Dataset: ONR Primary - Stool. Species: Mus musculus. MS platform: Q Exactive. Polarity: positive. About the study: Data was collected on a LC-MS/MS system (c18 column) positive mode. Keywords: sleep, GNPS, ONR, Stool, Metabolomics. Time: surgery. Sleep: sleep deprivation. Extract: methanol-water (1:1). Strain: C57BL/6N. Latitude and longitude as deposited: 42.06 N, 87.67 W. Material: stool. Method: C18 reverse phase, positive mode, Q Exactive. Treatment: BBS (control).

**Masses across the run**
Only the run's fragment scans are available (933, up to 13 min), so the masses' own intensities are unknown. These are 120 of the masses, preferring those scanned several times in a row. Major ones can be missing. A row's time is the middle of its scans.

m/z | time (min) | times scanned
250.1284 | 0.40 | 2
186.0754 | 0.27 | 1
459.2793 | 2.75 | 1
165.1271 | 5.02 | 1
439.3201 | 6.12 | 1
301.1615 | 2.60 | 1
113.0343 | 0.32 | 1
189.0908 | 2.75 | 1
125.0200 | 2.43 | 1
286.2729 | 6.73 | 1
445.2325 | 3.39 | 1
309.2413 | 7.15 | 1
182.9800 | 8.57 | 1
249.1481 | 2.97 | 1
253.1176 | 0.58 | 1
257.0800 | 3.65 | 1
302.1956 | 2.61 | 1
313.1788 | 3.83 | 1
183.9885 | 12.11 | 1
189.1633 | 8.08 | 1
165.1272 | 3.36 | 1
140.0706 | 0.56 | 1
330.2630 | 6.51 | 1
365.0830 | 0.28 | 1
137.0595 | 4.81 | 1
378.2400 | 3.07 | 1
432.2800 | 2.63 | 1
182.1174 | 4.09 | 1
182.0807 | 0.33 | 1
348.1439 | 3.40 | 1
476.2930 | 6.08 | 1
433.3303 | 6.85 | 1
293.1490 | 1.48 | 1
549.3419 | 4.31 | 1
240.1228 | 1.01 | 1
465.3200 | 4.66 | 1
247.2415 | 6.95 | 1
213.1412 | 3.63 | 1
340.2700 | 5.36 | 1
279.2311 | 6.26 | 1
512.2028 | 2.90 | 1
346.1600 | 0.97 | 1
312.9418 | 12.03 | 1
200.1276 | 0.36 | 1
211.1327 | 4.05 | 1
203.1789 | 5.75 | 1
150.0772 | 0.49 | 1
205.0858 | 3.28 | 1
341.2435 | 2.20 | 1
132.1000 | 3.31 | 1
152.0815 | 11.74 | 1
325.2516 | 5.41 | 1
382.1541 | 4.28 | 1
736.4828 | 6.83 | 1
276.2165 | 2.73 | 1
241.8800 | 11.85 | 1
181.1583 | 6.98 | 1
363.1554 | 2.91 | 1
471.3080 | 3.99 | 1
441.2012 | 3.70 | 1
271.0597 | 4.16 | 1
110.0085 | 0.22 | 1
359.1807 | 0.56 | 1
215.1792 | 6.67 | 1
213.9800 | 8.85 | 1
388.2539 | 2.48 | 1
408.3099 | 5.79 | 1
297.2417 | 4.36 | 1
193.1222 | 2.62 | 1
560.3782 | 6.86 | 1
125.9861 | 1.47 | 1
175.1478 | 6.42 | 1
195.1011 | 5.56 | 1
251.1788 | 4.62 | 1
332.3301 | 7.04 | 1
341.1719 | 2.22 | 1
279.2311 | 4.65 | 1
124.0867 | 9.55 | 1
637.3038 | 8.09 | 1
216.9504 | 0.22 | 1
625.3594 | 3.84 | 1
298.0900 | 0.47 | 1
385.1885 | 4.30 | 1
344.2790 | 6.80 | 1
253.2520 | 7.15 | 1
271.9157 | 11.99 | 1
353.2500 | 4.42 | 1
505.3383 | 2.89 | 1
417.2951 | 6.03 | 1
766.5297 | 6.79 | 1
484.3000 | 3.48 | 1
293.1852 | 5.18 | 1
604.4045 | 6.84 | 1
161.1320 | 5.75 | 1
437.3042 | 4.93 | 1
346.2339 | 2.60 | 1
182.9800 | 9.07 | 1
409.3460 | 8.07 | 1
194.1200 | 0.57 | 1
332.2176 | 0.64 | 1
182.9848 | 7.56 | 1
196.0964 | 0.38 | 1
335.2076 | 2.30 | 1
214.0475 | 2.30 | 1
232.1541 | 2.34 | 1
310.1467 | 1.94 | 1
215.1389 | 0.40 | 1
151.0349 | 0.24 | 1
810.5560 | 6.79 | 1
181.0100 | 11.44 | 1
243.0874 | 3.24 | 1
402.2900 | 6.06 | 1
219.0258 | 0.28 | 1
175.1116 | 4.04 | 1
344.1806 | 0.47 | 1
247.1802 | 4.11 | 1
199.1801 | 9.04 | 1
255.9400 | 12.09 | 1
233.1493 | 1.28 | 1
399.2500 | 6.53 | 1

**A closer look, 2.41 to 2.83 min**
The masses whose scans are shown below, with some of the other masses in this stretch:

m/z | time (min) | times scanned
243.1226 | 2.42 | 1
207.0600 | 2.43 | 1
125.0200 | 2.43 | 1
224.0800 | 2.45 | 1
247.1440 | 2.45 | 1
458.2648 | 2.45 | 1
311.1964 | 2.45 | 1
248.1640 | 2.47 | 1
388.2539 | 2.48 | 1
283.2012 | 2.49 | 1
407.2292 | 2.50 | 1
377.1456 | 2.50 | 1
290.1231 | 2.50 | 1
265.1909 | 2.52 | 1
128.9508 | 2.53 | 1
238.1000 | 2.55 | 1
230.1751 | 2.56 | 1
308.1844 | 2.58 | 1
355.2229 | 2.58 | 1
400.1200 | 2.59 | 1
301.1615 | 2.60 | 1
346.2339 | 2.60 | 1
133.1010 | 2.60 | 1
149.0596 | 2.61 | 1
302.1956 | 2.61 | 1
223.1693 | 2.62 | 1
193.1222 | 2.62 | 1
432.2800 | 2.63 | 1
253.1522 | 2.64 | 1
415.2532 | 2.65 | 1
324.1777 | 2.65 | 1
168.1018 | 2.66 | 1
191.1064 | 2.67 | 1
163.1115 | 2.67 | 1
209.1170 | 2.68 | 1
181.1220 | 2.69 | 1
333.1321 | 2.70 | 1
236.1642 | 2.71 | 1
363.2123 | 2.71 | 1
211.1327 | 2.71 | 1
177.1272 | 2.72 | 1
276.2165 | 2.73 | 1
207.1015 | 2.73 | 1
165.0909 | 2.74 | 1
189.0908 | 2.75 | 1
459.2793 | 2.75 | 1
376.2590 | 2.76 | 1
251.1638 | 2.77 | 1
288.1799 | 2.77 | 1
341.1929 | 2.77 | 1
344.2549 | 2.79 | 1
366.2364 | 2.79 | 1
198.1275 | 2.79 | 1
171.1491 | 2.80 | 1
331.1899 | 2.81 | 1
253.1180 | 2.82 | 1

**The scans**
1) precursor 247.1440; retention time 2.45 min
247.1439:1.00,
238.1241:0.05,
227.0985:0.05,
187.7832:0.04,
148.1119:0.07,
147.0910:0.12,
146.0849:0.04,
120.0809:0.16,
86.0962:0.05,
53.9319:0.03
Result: Tentative composition C14H19N2O2+. Confidence 0.71.
Annotated peaks: 86.0962 C5H12N+ (loss of C9H7NO2) | 120.0809 C8H10N+ (loss of C6H9NO2) | 147.0910 C9H11N2+ (loss of C5H8O2) | 148.1119 C10H14N+ (loss of C4H5NO2) | 247.1439 precursor

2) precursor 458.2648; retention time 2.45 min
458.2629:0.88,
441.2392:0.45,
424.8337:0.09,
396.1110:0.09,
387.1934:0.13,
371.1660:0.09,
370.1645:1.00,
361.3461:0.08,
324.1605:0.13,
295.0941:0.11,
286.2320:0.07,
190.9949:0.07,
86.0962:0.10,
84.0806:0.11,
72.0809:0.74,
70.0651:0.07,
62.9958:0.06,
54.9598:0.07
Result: Likely formula C25H35N3O5 ([M+H]+, ion C25H36N3O5+). A better scan would help confirm this. Confidence 0.80.
Annotated peaks: 70.0651 C4H8N+ | 72.0809 C4H10N+ | 84.0806 C5H10N+ | 86.0962 C5H12N+ | 324.1605 C23H20N2+• | 370.1645 C21H24NO5+ (loss of C4H12N2) | 441.2392 C25H33N2O5+ (loss of NH3) | 458.2629 precursor

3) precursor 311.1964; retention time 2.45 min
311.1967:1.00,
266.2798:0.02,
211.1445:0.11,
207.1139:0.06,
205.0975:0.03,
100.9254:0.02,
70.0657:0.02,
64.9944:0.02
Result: Tentative composition C16H27N2O4+. A better scan would help confirm this.

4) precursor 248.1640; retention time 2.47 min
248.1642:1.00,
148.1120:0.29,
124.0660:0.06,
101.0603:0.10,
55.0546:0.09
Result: Likely formula C15H21NO2 ([M+H]+, ion C15H22NO2+). Confidence 0.75.
Annotated peaks: 55.0546 C4H7+ (loss of C11H15NO2) | 101.0603 C5H9O2+ (loss of C10H13N) | 148.1120 C10H14N+ (loss of C5H8O2) | 248.1642 precursor
Structure candidates for C15H21NO2 [M+H]+, most likely first: 4-(5,6,7,8-tetrahydronaphthalen-1-ylamino)pentanoic acid, CC(CCC(=O)O)Nc1cccc2c1CCCC2 (0.11) | other (0.89)

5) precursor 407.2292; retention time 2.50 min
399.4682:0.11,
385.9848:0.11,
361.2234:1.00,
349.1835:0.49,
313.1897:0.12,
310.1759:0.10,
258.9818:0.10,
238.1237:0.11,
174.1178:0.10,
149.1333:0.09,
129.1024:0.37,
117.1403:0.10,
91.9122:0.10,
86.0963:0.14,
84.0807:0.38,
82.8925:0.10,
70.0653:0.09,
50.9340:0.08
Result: Mass differences fit CH2O2 to 361.2234. Low-mass fragments fit 129.1024 C6H13N2O+, 86.0963 C5H12N+, 84.0807 C5H10N+, 70.0653 C4H8N+.

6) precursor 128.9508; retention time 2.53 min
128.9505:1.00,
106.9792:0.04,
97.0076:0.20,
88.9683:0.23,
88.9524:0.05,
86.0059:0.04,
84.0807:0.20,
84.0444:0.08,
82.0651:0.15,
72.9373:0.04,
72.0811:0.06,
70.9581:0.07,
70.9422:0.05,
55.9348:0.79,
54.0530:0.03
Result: Reads as inorganic or metal-containing ion. Confidence 0.80.

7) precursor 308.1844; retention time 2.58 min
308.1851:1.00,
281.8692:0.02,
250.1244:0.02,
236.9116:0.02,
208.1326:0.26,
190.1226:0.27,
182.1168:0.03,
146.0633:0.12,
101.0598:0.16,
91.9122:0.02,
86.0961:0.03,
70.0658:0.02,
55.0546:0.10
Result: Tentative composition C17H26NO4+. Confidence 0.77.
Annotated peaks: 55.0546 C4H7+ | 70.0658 C4H8N+ | 86.0961 C5H12N+ | 101.0598 C5H9O2+ | 182.1168 C10H16NO2+ (loss of C7H10O2) | 190.1226 C12H16NO+ (loss of C5H10O3) | 208.1326 C12H18NO2+ (loss of C5H8O2) | 308.1851 precursor

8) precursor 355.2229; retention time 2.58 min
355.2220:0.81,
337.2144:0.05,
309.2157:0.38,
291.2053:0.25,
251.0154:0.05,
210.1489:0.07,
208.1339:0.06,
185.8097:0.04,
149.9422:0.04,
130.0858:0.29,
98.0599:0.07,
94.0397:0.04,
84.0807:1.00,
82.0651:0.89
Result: Tentative composition C18H31N2O5+. A better scan would help confirm this. Confidence 0.79.
Annotated peaks: 82.0651 C5H8N+ | 84.0807 C5H10N+ | 98.0599 C5H8NO+ | 130.0858 C6H12NO2+ | 208.1339 C12H18NO2+ (loss of C6H13NO3) | 210.1489 C12H20NO2+ (loss of C6H11NO3) | 291.2053 C17H27N2O2+ (loss of CH2O2 + H2O) | 309.2157 C17H29N2O3+ (loss of CH2O2) | 355.2220 precursor

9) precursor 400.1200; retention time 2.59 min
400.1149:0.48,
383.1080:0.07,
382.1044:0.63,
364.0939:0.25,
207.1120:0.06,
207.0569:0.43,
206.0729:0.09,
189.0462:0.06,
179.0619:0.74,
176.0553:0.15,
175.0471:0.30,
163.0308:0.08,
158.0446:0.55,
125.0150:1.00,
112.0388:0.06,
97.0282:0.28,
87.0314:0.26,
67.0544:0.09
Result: Tentative composition C15H23NNaO10+. Another ion of the same compound would help confirm this.

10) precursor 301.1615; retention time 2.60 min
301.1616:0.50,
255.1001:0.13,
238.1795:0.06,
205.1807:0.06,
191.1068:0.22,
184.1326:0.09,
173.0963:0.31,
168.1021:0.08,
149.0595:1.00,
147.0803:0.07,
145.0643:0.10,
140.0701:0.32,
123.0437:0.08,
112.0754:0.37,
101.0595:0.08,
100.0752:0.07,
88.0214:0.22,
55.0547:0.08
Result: Low-mass fragments fit 112.0754 C6H10NO+, 101.0595 C5H9O2+, 55.0547 C4H7+.

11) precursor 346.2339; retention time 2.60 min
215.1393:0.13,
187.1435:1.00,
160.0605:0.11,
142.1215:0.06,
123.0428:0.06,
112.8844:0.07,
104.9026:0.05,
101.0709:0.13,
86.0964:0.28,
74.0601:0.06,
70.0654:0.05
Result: Tentatively Thr-Ile-Leu, CCC(C)C(NC(=O)C(N)C(C)O)C(=O)NC(CC(C)C)C(=O)O or a related isomer (C16H31N3O5, [M+H]+). Confidence 0.51. Likely class: Polypeptides.
Annotated peaks: 70.0654 C4H8N+ | 74.0601 C3H8NO+ | 86.0964 C5H12N+ | 101.0709 C4H9N2O+ | 142.1215 C8H16NO+ | 160.0605 C6H10NO4+ (loss of C10H22N2O) | 187.1435 C9H19N2O2+ (loss of C7H13NO3) | 215.1393 C10H19N2O3+ (loss of C6H13NO2)
Structure candidates for C16H31N3O5 [M+H]+, most likely first: Thr-Ile-Leu, CCC(C)C(NC(=O)C(N)C(C)O)C(=O)NC(CC(C)C)C(=O)O (0.09) | Thr-Ile-Ile, CCC(C)C(NC(=O)C(NC(=O)C(N)C(C)O)C(C)CC)C(=O)O (0.05) | Thr-Leu-Leu, CC(C)CC(NC(=O)C(CC(C)C)NC(=O)C(N)C(C)O)C(=O)O (0.05) | Thr-Leu-Ile, CCC(C)C(NC(=O)C(CC(C)C)NC(=O)C(N)C(C)O)C(=O)O (0.04) | other (0.77)

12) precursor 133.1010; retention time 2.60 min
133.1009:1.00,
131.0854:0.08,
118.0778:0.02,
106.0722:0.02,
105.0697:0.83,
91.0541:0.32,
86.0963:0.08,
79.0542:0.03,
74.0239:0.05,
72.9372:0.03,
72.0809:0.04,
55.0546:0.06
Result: Mass differences fit C2H4 to 105.0697, C3H6 to 91.0541. Low-mass fragments fit 131.0854 C10H11+, 105.0697 C8H9+, 91.0541 C7H7+, 55.0546 C4H7+.

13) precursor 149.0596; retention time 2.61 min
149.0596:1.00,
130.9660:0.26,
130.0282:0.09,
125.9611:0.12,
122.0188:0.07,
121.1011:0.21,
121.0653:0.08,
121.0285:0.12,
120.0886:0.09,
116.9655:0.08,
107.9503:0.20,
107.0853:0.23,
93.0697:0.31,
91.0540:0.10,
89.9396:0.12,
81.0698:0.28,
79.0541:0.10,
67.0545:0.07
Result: Composition C9H9O2+; not identified further. May be an in-source fragment.

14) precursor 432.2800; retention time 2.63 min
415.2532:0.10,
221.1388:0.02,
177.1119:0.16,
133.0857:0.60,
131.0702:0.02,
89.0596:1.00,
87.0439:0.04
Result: Likely Nonaethylene glycol, OCCOCCOCCOCCOCCOCCOCCOCCOCCO (C18H38O10, [M+NH4]+). Confidence 0.88.
Annotated peaks: 87.0439 C4H7O2+ | 89.0596 C4H9O2+ (piece *CCOCCO) | 133.0857 C6H13O3+ (piece *CCOCCOCCO) | 177.1119 C8H17O4+ (piece *CCOCCOCCOCCO) | 415.2532 C18H39O10+ (loss of NH3)
Structure candidates for C18H38O10 [M+NH4]+, most likely first: Nonaethylene glycol, OCCOCCOCCOCCOCCOCCOCCOCCOCCO (0.88) | other (0.12)

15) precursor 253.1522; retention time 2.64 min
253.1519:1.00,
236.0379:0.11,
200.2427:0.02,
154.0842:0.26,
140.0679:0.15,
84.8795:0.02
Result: Tentative composition C11H22N2NaO3+. Confidence 0.60.
Annotated peaks: 140.0679 C5H11NNaO2+ (loss of C6H11NO) | 154.0842 C6H13NNaO2+ (loss of C5H9NO) | 253.1519 precursor

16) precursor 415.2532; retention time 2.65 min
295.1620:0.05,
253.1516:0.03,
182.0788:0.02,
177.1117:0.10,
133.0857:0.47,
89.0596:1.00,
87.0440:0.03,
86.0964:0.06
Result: Appears at about the same time as scan 14, and together they fit one molecule, C18H38O10, as [M+NH4]+ there and [M+H]+ here. Nonaethylene glycol, OCCOCCOCCOCCOCCOCCOCCOCCOCCO; C18H38O10, [M+H]+. No standard was run. Confidence 0.91.
Annotated peaks: 89.0596 C4H9O2+ (piece *CCOCCO) | 133.0857 C6H13O3+ (piece *CCOCCOCCO) | 177.1117 C8H17O4+ (piece *CCOCCOCCOCCO)
Structure candidates for C18H38O10 [M+H]+, most likely first: Nonaethylene glycol, OCCOCCOCCOCCOCCOCCOCCOCCOCCO (0.91) | other (0.09)

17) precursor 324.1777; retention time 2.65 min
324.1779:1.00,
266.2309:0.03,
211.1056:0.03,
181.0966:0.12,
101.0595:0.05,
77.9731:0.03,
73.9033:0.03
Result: Tentative composition C15H27NNaO5+. A better scan would help confirm this.

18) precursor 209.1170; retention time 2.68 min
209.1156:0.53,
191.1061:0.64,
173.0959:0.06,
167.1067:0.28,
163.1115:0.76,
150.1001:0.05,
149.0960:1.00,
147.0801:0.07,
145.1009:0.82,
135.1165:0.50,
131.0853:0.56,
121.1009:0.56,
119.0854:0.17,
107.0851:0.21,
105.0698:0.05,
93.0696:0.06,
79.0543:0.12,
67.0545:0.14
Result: Tentatively 12-hydroxyjasmonic acid, O=C(O)CC1CCC(=O)C1CC=CCCO or a related isomer (C12H18O4, [M+H-H2O]+). Confidence 0.62.
Annotated peaks: 67.0545 C5H7+ (loss of C7H10O3) | 79.0543 C6H7+ (loss of C6H10O3) | 93.0696 C7H9+ (loss of C5H8O3) | 105.0698 C8H9+ (loss of C4H8O3) | 107.0851 C8H11+ (loss of C4H6O3) | 119.0854 C9H11+ (loss of C3H6O3) | 121.1009 C9H13+ (loss of C3H4O3) | 131.0853 C10H11+ (loss of C2H6O3) | 135.1165 C10H15+ (loss of C2H2O3) | 145.1009 C11H13+ (loss of CH2O2 + H2O) | 147.0801 C10H11O+ (loss of C2H6O2) | 149.0960 C10H13O+ (loss of C2H4O2) | 163.1115 C11H15O+ (loss of CH2O2) | 167.1067 C10H15O2+ (loss of C2H2O) | 173.0959 C12H13O+ (loss of 2 H2O) | 191.1061 C12H15O2+ (loss of H2O) | 209.1156 precursor
Structure candidates for C12H18O4 [M+H-H2O]+, most likely first: 12-hydroxyjasmonic acid, O=C(O)CC1CCC(=O)C1CC=CCCO (0.22) | 4'-hydroxyjasmonic acid, CC(O)C=CCC1C(=O)CCC1CC(=O)O (0.06) | other (0.72)

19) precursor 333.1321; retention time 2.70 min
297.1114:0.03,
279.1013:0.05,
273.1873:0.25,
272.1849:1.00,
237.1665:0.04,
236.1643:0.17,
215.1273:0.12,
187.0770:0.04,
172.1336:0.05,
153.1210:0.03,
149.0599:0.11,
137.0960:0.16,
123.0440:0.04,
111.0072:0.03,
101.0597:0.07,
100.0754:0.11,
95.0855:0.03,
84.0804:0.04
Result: Tentative composition C18H21O6+. A better scan would help confirm this. Some main peaks are unassigned, so the spectrum may be mixed.

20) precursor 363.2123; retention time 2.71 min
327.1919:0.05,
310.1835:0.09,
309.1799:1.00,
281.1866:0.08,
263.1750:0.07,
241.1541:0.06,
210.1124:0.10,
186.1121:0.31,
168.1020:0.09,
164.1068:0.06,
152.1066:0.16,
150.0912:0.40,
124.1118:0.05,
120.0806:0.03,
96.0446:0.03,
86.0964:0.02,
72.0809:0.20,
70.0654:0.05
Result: Likely formula C16H30N2O7 ([M+H]+, ion C16H31N2O7+). Confidence 0.75.
Annotated peaks: 70.0654 C4H8N+ | 72.0809 C4H10N+ | 124.1118 C8H14N+ | 150.0912 C9H12NO+ | 152.1066 C9H14NO+ | 164.1068 C10H14NO+ | 168.1020 C9H14NO2+ (loss of C7H17NO5) | 186.1121 C9H16NO3+ (loss of C7H15NO4) | 241.1541 C12H21N2O3+ (loss of C4H10O4) | 263.1750 C15H23N2O2+ | 281.1866 C15H25N2O3+ | 309.1799 C16H25N2O4+ (loss of 3 H2O) | 327.1919 C16H27N2O5+ (loss of 2 H2O)

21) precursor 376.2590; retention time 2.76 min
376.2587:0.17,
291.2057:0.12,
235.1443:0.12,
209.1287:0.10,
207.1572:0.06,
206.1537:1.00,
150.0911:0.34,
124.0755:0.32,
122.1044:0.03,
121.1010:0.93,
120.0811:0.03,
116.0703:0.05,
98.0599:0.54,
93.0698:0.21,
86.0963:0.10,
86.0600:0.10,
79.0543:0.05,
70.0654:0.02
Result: Tentative composition C21H34N3O3+. Another ion of the same compound would help confirm this. Confidence 0.78.
Annotated peaks: 79.0543 C6H7+ | 86.0600 C4H8NO+ | 86.0963 C5H12N+ | 93.0698 C7H9+ | 98.0599 C5H8NO+ | 116.0703 C5H10NO2+ | 121.1010 C9H13+ | 124.0755 C7H10NO+ | 150.0911 C9H12NO+ | 206.1537 C13H20NO+ (loss of C8H14N2O2) | 209.1287 C11H17N2O2+ (loss of C10H17NO) | 235.1443 C13H19N2O2+ (loss of C8H15NO) | 291.2057 C17H27N2O2+ (loss of C4H7NO) | 376.2587 precursor

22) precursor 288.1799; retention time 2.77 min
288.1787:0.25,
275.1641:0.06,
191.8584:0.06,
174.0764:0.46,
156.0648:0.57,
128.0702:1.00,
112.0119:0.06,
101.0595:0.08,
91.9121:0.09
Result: Likely formula C14H25NO5 ([M+H]+, ion C14H26NO5+). Confidence 0.89. Likely class: Carboxylic acids and derivatives.
Annotated peaks: 101.0595 C5H9O2+ (loss of C9H17NO3) | 128.0702 C6H10NO2+ (loss of C8H16O3) | 156.0648 C7H10NO3+ (loss of C7H16O2) | 174.0764 C7H12NO4+ (loss of C7H14O) | 288.1787 precursor

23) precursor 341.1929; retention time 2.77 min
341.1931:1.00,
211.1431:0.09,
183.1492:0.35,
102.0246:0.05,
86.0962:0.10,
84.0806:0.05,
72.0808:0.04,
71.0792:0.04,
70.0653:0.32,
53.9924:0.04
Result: Low-mass fragments fit 86.0962 C5H12N+, 84.0806 C5H10N+, 72.0808 C4H10N+, 70.0653 C4H8N+.

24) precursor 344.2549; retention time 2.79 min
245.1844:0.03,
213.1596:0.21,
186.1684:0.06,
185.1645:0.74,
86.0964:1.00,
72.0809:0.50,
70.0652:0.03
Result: Likely formula C17H33N3O4 ([M+H]+, ion C17H34N3O4+). Confidence 0.99. Likely class: Polypeptides.
Annotated peaks: 72.0809 C4H10N+ | 86.0964 C5H12N+ | 185.1645 C10H21N2O+ (loss of C7H13NO3) | 213.1596 C11H21N2O2+ (loss of C6H13NO2)
Structure candidates for C17H33N3O4 [M+H]+, most likely first: Val-Ile-Ile, CCC(C)C(NC(=O)C(NC(=O)C(N)C(C)C)C(C)CC)C(=O)O (0.06) | Val-Ile-Leu, CCC(C)C(NC(=O)C(N)C(C)C)C(=O)NC(CC(C)C)C(=O)O (0.04) | Val-Leu-Ile, CCC(C)C(NC(=O)C(CC(C)C)NC(=O)C(N)C(C)C)C(=O)O (0.03) | other (0.87)

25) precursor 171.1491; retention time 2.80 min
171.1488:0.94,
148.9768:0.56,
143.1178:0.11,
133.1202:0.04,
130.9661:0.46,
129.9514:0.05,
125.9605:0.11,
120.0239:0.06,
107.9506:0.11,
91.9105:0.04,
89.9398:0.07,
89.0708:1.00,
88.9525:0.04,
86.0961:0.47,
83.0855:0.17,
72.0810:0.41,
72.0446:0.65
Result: Tentatively 3-Cyclohexyl-1,1-dimethylurea, CN(C)C(=O)NC1CCCCC1 (C9H18N2O, [M+H]+). Confidence 0.57.
Annotated peaks: 72.0446 C3H6NO+ (loss of C6H13N) | 72.0810 C4H10N+ (loss of C5H9NO) | 83.0855 C6H11+ (loss of C3H8N2O) | 86.0961 C5H12N+ (loss of C4H7NO) | 89.0708 C3H9N2O+ (loss of C6H10) | 143.1178 C7H15N2O+ (loss of C2H4) | 171.1488 precursor
Structure candidates for C9H18N2O [M+H]+, most likely first: 3-Cyclohexyl-1,1-dimethylurea, CN(C)C(=O)NC1CCCCC1 (0.57) | other (0.43)

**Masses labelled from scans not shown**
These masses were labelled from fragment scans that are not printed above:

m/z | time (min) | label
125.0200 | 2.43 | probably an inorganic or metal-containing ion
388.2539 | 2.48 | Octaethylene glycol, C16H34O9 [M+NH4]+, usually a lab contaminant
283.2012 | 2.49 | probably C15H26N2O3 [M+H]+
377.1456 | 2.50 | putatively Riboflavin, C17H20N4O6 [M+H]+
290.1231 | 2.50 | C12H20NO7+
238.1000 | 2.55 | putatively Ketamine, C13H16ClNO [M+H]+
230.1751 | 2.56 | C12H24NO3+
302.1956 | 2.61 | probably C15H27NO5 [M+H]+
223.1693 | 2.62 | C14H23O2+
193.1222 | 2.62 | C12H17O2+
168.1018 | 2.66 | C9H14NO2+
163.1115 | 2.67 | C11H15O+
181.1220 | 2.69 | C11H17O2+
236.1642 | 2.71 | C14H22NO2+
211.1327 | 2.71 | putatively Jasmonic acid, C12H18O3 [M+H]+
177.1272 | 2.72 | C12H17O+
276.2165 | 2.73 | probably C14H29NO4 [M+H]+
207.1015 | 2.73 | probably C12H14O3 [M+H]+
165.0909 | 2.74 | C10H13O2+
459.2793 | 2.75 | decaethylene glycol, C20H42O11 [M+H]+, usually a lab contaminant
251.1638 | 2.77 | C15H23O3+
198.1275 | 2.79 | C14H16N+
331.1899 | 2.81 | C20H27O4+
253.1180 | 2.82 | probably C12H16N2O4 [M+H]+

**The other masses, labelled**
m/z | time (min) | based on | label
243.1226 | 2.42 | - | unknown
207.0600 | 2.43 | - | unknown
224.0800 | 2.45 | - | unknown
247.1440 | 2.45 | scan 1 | tentatively C14H19N2O2+
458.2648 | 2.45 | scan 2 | probably C25H35N3O5 [M+H]+
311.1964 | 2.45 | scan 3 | tentatively C16H27N2O4+
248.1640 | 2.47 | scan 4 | probably C15H21NO2 [M+H]+
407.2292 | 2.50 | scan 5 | unknown
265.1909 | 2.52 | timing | probably [M+H-H2O]+ of the molecule that gives 283.2012 (C15H26N2O3)
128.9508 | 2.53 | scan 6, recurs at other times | probably an inorganic or metal-containing ion (perhaps background, or a peak's tail)
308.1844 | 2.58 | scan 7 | tentatively C17H26NO4+
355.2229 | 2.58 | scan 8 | tentatively C18H31N2O5+
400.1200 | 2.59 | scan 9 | tentatively C15H23NNaO10+
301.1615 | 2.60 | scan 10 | unknown
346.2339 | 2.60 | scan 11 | tentatively Thr-Ile-Leu or an isomer, C16H31N3O5 [M+H]+
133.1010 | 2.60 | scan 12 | unknown
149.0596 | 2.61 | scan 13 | probably C9H9O2+
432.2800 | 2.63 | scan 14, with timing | probably [M+NH4]+ of the molecule that gives 415.2532 (Nonaethylene glycol), usually a lab contaminant
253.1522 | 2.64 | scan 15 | tentatively C11H22N2NaO3+
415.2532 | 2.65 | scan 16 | Nonaethylene glycol, C18H38O10 [M+H]+, usually a lab contaminant
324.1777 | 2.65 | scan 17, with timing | probably [M+Na]+ of the molecule that gives 302.1956 (C15H27NO5)
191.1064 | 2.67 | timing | probably [M+H-2H2O]+ of the molecule that gives 209.1170 (tentatively 12-hydroxyjasmonic acid or an isomer)
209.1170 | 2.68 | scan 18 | tentatively 12-hydroxyjasmonic acid or an isomer, C12H18O4 [M+H-H2O]+
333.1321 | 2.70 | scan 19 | tentatively C18H21O6+ (the spectrum may be mixed)
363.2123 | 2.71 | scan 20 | probably C16H30N2O7 [M+H]+
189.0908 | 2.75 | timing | probably [M+H-H2O]+ of the molecule that gives 207.1015 (C12H14O3)
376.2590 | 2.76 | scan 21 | tentatively C21H34N3O3+
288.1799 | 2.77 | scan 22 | probably C14H25NO5 [M+H]+
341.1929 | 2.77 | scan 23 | unknown
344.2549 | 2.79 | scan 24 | probably C17H33N3O4 [M+H]+
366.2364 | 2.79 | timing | probably [M+Na]+ of the molecule that gives 344.2549 (C17H33N3O4)
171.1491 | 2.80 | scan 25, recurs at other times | tentatively 3-Cyclohexyl-1,1-dimethylurea, C9H18N2O [M+H]+ (perhaps background, or a peak's tail)

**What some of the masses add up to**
- At 2.49 min, 2 masses probably come from one molecule, C15H26N2O3: 283.2012 [M+H]+ and 265.1909 [M+H-H2O]+.
- At 2.61 min, 2 masses probably come from one molecule, C15H27NO5: 302.1956 [M+H]+ and 324.1777 [M+Na]+.
- At 2.65 min, 2 masses probably come from one molecule, Nonaethylene glycol (C18H38O10), usually a lab contaminant: 415.2532 [M+H]+ and 432.2800 [M+NH4]+.
- At 2.68 min, 2 masses probably come from one molecule, tentatively 12-hydroxyjasmonic acid or an isomer (C12H18O4): 209.1170 [M+H-H2O]+ and 191.1064 [M+H-2H2O]+.
- At 2.73 min, 2 masses probably come from one molecule, C12H14O3: 207.1015 [M+H]+ and 189.0908 [M+H-H2O]+.
- At 2.79 min, 2 masses probably come from one molecule, C17H33N3O4: 344.2549 [M+H]+ and 366.2364 [M+Na]+.